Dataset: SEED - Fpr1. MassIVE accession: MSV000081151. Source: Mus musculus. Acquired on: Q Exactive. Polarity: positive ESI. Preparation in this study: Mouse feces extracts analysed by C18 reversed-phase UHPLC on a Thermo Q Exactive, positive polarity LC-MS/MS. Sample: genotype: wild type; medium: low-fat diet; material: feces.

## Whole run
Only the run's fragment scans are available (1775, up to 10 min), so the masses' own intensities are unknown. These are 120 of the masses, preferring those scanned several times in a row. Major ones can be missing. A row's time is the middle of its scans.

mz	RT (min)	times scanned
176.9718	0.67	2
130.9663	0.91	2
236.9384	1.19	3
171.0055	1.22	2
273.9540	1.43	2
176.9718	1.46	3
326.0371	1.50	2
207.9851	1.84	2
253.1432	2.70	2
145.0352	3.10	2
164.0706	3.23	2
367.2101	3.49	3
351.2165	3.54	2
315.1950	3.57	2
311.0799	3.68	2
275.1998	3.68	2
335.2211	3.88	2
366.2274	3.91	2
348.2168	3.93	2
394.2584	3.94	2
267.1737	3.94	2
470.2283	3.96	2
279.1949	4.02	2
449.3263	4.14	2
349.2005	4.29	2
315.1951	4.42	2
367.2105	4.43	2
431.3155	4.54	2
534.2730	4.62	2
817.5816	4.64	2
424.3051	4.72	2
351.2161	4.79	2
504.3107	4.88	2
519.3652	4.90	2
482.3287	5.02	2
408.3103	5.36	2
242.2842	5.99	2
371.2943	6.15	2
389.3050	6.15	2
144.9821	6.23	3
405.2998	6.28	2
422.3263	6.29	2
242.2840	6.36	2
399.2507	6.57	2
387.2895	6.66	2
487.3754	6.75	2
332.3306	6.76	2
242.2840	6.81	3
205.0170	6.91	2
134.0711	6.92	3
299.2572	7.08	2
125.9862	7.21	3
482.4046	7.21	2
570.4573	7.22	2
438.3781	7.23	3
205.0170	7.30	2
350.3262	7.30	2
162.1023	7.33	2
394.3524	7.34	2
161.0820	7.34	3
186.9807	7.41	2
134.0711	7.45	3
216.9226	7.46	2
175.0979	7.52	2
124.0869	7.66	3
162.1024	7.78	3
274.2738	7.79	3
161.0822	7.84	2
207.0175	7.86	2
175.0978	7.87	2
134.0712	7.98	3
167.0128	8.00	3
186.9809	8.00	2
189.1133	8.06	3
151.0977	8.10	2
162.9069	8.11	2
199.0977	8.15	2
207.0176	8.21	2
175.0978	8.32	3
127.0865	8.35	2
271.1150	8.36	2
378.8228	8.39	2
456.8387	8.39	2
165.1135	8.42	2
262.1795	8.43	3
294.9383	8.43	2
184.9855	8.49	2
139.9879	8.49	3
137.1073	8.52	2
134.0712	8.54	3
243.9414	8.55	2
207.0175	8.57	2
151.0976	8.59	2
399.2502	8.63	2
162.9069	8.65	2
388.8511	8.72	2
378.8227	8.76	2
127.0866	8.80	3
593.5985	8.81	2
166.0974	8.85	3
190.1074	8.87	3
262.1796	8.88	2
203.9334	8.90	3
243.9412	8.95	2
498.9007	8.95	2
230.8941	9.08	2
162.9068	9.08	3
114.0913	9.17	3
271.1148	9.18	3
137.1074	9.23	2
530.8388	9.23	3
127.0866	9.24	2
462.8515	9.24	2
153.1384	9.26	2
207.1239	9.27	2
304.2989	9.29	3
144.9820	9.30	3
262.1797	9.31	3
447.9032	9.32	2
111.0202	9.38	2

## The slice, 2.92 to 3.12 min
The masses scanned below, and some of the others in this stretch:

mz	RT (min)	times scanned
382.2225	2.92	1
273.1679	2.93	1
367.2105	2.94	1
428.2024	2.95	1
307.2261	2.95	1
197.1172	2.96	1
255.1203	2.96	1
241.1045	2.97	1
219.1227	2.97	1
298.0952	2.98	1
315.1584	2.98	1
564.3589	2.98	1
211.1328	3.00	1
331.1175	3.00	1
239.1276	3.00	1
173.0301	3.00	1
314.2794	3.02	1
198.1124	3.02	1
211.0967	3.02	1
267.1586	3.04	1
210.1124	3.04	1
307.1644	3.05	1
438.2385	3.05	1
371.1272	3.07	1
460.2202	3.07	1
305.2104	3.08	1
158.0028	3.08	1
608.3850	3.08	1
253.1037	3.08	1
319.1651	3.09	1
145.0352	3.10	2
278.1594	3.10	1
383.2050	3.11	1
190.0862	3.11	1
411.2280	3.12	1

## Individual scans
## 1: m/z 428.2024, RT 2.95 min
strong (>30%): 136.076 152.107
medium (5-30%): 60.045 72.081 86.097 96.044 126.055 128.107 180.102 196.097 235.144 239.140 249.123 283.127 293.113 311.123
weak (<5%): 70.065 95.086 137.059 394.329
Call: Formula candidates: C19H30N3O8+, score 0.60. The first would be C19H29N3O8 as [M+H]+. If C19H30N3O8+: assigned ions: 311.123 C14H19N2O6+, 293.113 C14H17N2O5+, 249.123 C13H17N2O3+, 239.140 C12H19N2O3+, 235.144 C13H19N2O2+, 196.097 C10H14NO3+, 180.102 C10H14NO2+, 152.107 C9H14NO+, 136.076 C8H10NO+, 128.107 C7H14NO+, 126.055 C6H8NO2+, 96.044 C5H6NO+, 86.097 C5H12N+, 72.081 C4H10N+, 70.065 C4H8N+, 60.045 C2H6NO+.

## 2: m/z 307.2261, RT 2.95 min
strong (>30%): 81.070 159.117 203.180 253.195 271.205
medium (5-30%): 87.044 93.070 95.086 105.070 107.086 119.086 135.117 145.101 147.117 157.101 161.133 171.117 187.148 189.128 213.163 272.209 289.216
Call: Ion C19H31O3+, likely [M+H]+ of C19H30O3; structure open. (p = 0.93). Likely class: Steroids and steroid derivatives.
Ranked candidates for C19H30O3 [M+H]+: CC12CC(O)C3C(CCC4CC(O)CCC43C)C1CCC2=O (0.12); Androstenetriol, CC12CCC(O)CC1=CCC1C2CCC2(C)C(O)C(O)CC12 (0.12); 3beta,7alpha-dihydroxy-5alpha-androstan-17-one, CC12CCC3C(C(O)CC4CC(O)CCC43C)C1CCC2=O (0.07); CC12CCC(O)CC1=CCC1C2CCC2(C)C(O)CC(O)C12 (0.05); CC12CCC3C(CC(O)C4CC(O)CCC43C)C1CCC2=O (0.04); other (0.60)
Assigned peaks: 289.216 C19H29O2+; 271.205 C19H27O+; 253.195 C19H25+; 213.163 C16H21+; 203.180 C15H23+; 189.128 C13H17O+; 187.148 C14H19+; 161.133 C12H17+; 159.117 C12H15+; 157.101 C12H13+; 147.117 C11H15+; 145.101 C11H13+; 135.117 C10H15+; 119.086 C9H11+; 107.086 C8H11+; 105.070 C8H9+; 95.086 C7H11+; 93.070 C7H9+; 87.044 C4H7O2+; 81.070 C6H9+

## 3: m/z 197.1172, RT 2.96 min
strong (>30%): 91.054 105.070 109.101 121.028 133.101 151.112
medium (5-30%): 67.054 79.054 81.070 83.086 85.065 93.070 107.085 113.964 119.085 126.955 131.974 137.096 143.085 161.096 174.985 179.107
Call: The ion is C11H17O3+. (p = 1.00).
Ranked candidates for C11H16O3 [M+H]+: Loliolide, CC1(C)CC(O)CC2(C)OC(=O)C=C12 (0.26); 1-oxacyclododec-9-ene-2,12-dione, O=C1CC=CCCCCCCC(=O)O1 (0.04); other (0.70)
Assigned peaks: 179.107 C11H15O2+; 161.096 C11H13O+; 151.112 C10H15O+; 143.085 C11H11+; 137.096 C9H13O+; 133.101 C10H13+; 119.085 C9H11+; 109.101 C8H13+; 107.085 C8H11+; 105.070 C8H9+; 93.070 C7H9+; 91.054 C7H7+; 85.065 C5H9O+; 83.086 C6H11+; 81.070 C6H9+; 79.054 C6H7+; 67.054 C5H7+

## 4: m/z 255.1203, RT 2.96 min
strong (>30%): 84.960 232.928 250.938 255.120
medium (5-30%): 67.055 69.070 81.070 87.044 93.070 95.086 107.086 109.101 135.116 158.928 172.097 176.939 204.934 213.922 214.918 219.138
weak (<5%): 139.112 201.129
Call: Likely inorganic or metal-containing ion. (p = 0.80)

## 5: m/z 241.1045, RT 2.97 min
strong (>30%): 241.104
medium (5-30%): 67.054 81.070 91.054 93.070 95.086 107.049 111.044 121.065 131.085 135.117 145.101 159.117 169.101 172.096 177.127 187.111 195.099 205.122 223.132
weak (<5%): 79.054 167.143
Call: The ion is C10H18NaO5+. This ion alone may not settle the call.

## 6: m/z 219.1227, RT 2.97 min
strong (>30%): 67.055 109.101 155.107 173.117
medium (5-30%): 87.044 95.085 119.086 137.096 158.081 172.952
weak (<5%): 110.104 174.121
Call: Ion C10H19O5+, likely [M+H]+ of C10H18O5; structure open. (p = 0.99).
Ranked candidates for C10H18O5 [M+H]+: 2-Hydroxydecanedioic acid, O=C(O)CCCCCCCC(O)C(=O)O (0.44); other (0.56)
Assigned peaks: 173.117 C9H17O3+; 155.107 C9H15O2+; 137.096 C9H13O+; 119.086 C9H11+; 109.101 C8H13+; 95.085 C7H11+; 87.044 C4H7O2+; 67.055 C5H7+

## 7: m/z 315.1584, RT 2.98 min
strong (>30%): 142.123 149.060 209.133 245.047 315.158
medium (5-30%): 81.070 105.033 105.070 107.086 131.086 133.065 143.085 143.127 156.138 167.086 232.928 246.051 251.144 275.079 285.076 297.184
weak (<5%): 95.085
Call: Losses from the precursor: CH2O2 + H2O to 251.144. Low-mass fragments fit 167.086 C13H11+, 156.138 C9H18NO+, 142.123 C8H16NO+, 131.086 C10H11+, 107.086 C8H11+, 105.070 C8H9+, 81.070 C6H9+.

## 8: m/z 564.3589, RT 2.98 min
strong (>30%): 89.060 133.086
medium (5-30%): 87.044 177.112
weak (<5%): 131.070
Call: Neutral formula C24H50O13 ([M+NH4]+); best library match dodecaethylene glycol, SMILES C(COCCOCCOCCOCCOCCOCCOCCO)OCCOCCOCCOCCO.
Assigned peaks: 177.112 C8H17O4+; 133.086 C6H13O3+; 131.070 C6H11O3+; 89.060 C4H9O2+; 87.044 C4H7O2+

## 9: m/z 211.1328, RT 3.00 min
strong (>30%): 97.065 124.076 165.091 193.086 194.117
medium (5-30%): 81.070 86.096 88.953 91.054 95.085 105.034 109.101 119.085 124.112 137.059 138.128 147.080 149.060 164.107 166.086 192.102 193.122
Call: The ion is C12H19O3+. This scan alone may not settle the call. Some main peaks are unassigned, so the spectrum may be mixed.

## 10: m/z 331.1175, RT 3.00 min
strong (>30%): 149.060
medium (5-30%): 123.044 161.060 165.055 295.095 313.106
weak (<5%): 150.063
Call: Ion C18H19O6+, likely [M+H]+ of C18H18O6; structure open. (p = 0.99). Likely class: Furanoid lignans.
Ranked candidates for C18H18O6 [M+H]+: 3,4-bis[(3,4-dihydroxyphenyl)methyl]oxolan-2-one, O=C1OCC(Cc2ccc(O)c(O)c2)C1Cc1ccc(O)c(O)c1 (0.13); O=C1OCC(Cc2cc(O)cc(O)c2)C1Cc1cc(O)cc(O)c1 (in silico) (0.06); other (0.81)
Assigned peaks: 313.106 C18H17O5+; 165.055 C9H9O3+; 161.060 C10H9O2+; 149.060 C9H9O2+; 123.044 C7H7O2+

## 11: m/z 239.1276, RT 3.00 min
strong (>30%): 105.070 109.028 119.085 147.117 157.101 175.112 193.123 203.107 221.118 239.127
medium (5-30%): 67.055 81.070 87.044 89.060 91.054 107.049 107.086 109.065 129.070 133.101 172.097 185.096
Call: The ion is C13H19O4+. (p = 1.00).
Assigned peaks: 239.127 precursor; 221.118 C13H17O3+; 203.107 C13H15O2+; 193.123 C12H17O2+; 185.096 C13H13O+; 175.112 C12H15O+; 157.101 C12H13+; 147.117 C11H15+; 133.101 C10H13+; 129.070 C10H9+; 119.085 C9H11+; 109.065 C7H9O+; 109.028 C6H5O2+; 107.086 C8H11+; 107.049 C7H7O+; 105.070 C8H9+; 91.054 C7H7+; 89.060 C4H9O2+; 87.044 C4H7O2+; 81.070 C6H9+; 67.055 C5H7+

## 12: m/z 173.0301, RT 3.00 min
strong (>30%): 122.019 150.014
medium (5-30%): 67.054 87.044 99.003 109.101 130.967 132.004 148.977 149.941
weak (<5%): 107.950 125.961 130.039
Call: Likely inorganic or metal-containing ion. This scan alone may not settle the call. (p = 0.78)

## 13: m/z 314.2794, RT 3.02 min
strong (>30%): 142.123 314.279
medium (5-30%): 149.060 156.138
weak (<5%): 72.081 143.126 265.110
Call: Formula candidates: C17H36N3O2+, score 0.75. The first would be C17H35N3O2 as [M+H]+. If C17H36N3O2+: fragments: 156.138 C9H18NO+, 149.060 C9H9O2+, 142.123 C8H16NO+.

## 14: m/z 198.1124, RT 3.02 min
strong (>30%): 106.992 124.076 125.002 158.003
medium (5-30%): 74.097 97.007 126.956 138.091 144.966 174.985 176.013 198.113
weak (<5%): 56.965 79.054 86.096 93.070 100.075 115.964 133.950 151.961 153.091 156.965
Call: Best ion formula, uncertain: C10H16NO3+. Some main peaks are unassigned, so the spectrum may be mixed.

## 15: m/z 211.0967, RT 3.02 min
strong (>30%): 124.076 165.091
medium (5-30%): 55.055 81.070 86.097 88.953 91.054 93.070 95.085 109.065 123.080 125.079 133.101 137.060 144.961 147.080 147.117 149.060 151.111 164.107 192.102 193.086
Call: Losses from the precursor: H2O to 193.086, CH2O2 to 165.091, CH2O2 + H2O to 147.080. Low-mass fragments fit 165.091 C10H13O2+, 151.111 C10H15O+, 137.060 C8H9O2+, 133.101 C10H13+, 123.080 C8H11O+, 109.065 C7H9O+, 95.085 C7H11+, 93.070 C7H9+, 91.054 C7H7+, 81.070 C6H9+, 55.055 C4H7+.

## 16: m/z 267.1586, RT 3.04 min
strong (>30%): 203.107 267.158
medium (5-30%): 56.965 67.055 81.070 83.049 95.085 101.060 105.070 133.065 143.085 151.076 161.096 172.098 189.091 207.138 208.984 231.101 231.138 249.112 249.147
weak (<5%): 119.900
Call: The ion is C15H23O4+. (p = 0.99).
Assigned peaks: 267.158 precursor; 231.138 C15H19O2+; 207.138 C13H19O2+; 203.107 C13H15O2+; 189.091 C12H13O2+; 161.096 C11H13O+; 151.076 C9H11O2+; 143.085 C11H11+; 133.065 C9H9O+; 105.070 C8H9+; 101.060 C5H9O2+; 95.085 C7H11+; 83.049 C5H7O+; 81.070 C6H9+; 67.055 C5H7+

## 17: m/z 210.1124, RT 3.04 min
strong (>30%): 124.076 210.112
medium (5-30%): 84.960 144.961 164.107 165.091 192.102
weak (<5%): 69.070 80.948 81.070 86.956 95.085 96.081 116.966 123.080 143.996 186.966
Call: The ion is C11H16NO3+. (p = 1.00).
Assigned peaks: 210.112 precursor; 192.102 C11H14NO2+; 165.091 C10H13O2+; 164.107 C10H14NO+; 124.076 C7H10NO+; 123.080 C8H11O+

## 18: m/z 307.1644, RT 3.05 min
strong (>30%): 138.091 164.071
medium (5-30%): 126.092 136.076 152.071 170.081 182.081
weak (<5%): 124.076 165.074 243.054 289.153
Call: The ion is C16H23N2O4+. (p = 0.99).
Assigned peaks: 182.081 C9H12NO3+; 170.081 C8H12NO3+; 164.071 C9H10NO2+; 152.071 C8H10NO2+; 138.091 C8H12NO+; 136.076 C8H10NO+; 126.092 C7H12NO+; 124.076 C7H10NO+

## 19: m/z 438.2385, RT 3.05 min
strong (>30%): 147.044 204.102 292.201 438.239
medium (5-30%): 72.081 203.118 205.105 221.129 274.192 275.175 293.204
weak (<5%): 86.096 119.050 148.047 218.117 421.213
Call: Neutral formula C25H31N3O4 ([M+H]+); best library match Dicoumaroyl Spermidine, SMILES O=C(C=Cc1ccc(O)cc1)NCCCCNCCCNC(=O)C=Cc1ccc(O)cc1.
Assigned peaks: 438.239 precursor; 421.213 C25H29N2O4+; 292.201 C16H26N3O2+; 275.175 C16H23N2O2+; 274.192 C16H24N3O+; 221.129 C12H17N2O2+; 204.102 C12H14NO2+; 203.118 C12H15N2O+; 147.044 C9H7O2+ coumaroyl acylium; 119.050 C8H7O+; 72.081 C4H10N+

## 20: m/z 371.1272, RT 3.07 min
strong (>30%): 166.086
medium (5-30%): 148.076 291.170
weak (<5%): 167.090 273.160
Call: Losses from the precursor: SO3 to 291.170. Formula candidates: C16H23N2O6S+, score 0.57. The first would be C16H22N2O6S as [M+H]+. If C16H23N2O6S+: assigned product ions: 291.170 C16H23N2O3+, 273.160 C16H21N2O2+, 166.086 C9H12NO2+, 148.076 C9H10NO+.

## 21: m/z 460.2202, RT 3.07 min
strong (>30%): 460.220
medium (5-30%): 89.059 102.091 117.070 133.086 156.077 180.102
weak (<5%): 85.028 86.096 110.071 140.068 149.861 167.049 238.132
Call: Comes out with scan 19, and the two masses fit one molecule, C25H31N3O4, as [M+H]+ there and [M+Na]+ here. Tentatively Dicoumaroyl Spermidine, O=C(C=Cc1ccc(O)cc1)NCCCCNCCCNC(=O)C=Cc1ccc(O)cc1 or a related isomer (C25H31N3O4, [M+Na]+). This ion alone may not settle the call. (p = 0.60).
Assigned peaks: 460.220 precursor; 238.132 C13H17N3Na+; 180.102 C10H14NO2+; 167.049 C12H7O+; 156.077 C6H10N3O2+; 140.068 C5H11NNaO2+; 117.070 C9H9+; 110.071 C5H8N3+; 102.091 C5H12NO+; 86.096 C5H12N+; 85.028 C4H5O2+

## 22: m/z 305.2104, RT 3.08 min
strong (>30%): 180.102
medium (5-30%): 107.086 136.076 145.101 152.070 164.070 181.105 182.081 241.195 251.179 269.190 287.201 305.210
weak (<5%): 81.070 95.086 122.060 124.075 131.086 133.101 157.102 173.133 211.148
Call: Best ion formula, uncertain: C19H29O3+. This ion alone may not settle the call. Some main peaks are unassigned, so the spectrum may be mixed.

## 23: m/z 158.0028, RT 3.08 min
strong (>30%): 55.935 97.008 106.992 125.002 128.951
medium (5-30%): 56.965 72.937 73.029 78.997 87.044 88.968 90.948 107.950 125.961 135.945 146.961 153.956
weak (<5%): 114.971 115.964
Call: No annotation.

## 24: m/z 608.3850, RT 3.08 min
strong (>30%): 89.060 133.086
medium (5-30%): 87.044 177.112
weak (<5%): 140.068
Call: C26H54O14, seen as [M+NH4]+; assigned to HO-PEG13-OH, OCCOCCOCCOCCOCCOCCOCCOCCOCCOCCOCCOCCOCCO. (p = 0.96). Likely class: Organooxygen compounds.
Ranked candidates for C26H54O14 [M+NH4]+: HO-PEG13-OH, OCCOCCOCCOCCOCCOCCOCCOCCOCCOCCOCCOCCOCCO (0.96); other (0.04)
Assigned peaks: 177.112 C8H17O4+; 133.086 C6H13O3+; 89.060 C4H9O2+; 87.044 C4H7O2+

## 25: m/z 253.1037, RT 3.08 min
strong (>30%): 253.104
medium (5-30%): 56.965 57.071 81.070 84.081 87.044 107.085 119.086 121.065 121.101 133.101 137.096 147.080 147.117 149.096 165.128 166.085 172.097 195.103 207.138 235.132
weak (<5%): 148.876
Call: Low-mass fragments fit 137.096 C9H13O+, 121.101 C9H13+, 107.085 C8H11+, 87.044 C4H7O2+, 81.070 C6H9+.

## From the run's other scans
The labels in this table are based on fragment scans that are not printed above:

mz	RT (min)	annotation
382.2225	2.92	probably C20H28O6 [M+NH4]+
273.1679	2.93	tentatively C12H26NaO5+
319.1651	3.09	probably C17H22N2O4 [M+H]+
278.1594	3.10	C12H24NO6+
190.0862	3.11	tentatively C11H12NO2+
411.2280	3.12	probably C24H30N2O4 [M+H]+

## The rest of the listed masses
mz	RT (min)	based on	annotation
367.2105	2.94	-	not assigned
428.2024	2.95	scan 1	not assigned
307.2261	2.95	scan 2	probably C19H30O3 [M+H]+
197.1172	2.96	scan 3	C11H17O3+
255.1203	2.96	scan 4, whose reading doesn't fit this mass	not assigned
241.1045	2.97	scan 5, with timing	probably [M+Na]+ of the molecule that gives 219.1227 (C10H18O5)
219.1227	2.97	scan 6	probably C10H18O5 [M+H]+
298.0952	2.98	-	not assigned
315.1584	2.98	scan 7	not assigned
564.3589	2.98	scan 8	putatively dodecaethylene glycol, C24H50O13 [M+NH4]+, usually a lab contaminant
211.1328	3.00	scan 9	probably C12H19O3+ (the spectrum may be mixed)
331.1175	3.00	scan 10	probably C18H18O6 [M+H]+
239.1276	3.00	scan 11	C13H19O4+
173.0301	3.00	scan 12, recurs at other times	probably an inorganic or metal-containing ion (perhaps background, or a peak's tail)
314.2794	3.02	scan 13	not assigned
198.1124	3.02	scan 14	tentatively C10H16NO3+ (the spectrum may be mixed)
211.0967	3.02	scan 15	not assigned
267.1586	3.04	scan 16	C15H23O4+
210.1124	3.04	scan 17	C11H16NO3+
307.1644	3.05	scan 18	C16H23N2O4+
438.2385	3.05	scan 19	putatively Dicoumaroyl Spermidine, C25H31N3O4 [M+H]+
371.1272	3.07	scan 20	not assigned
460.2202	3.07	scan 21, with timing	probably [M+Na]+ of the molecule that gives 438.2385 (putatively Dicoumaroyl Spermidine)
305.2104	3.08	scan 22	tentatively C19H29O3+ (the spectrum may be mixed)
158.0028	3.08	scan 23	not assigned
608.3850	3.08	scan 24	HO-PEG13-OH, C26H54O14 [M+NH4]+, usually a lab contaminant
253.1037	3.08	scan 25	not assigned
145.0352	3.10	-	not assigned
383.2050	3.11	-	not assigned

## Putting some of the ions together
- At 2.97 min, 2 masses probably come from one molecule, C10H18O5: 219.1227 [M+H]+ and 241.1045 [M+Na]+.
- At 3.05 min, 2 masses probably come from one molecule, putatively Dicoumaroyl Spermidine (C25H31N3O4): 438.2385 [M+H]+ and 460.2202 [M+Na]+.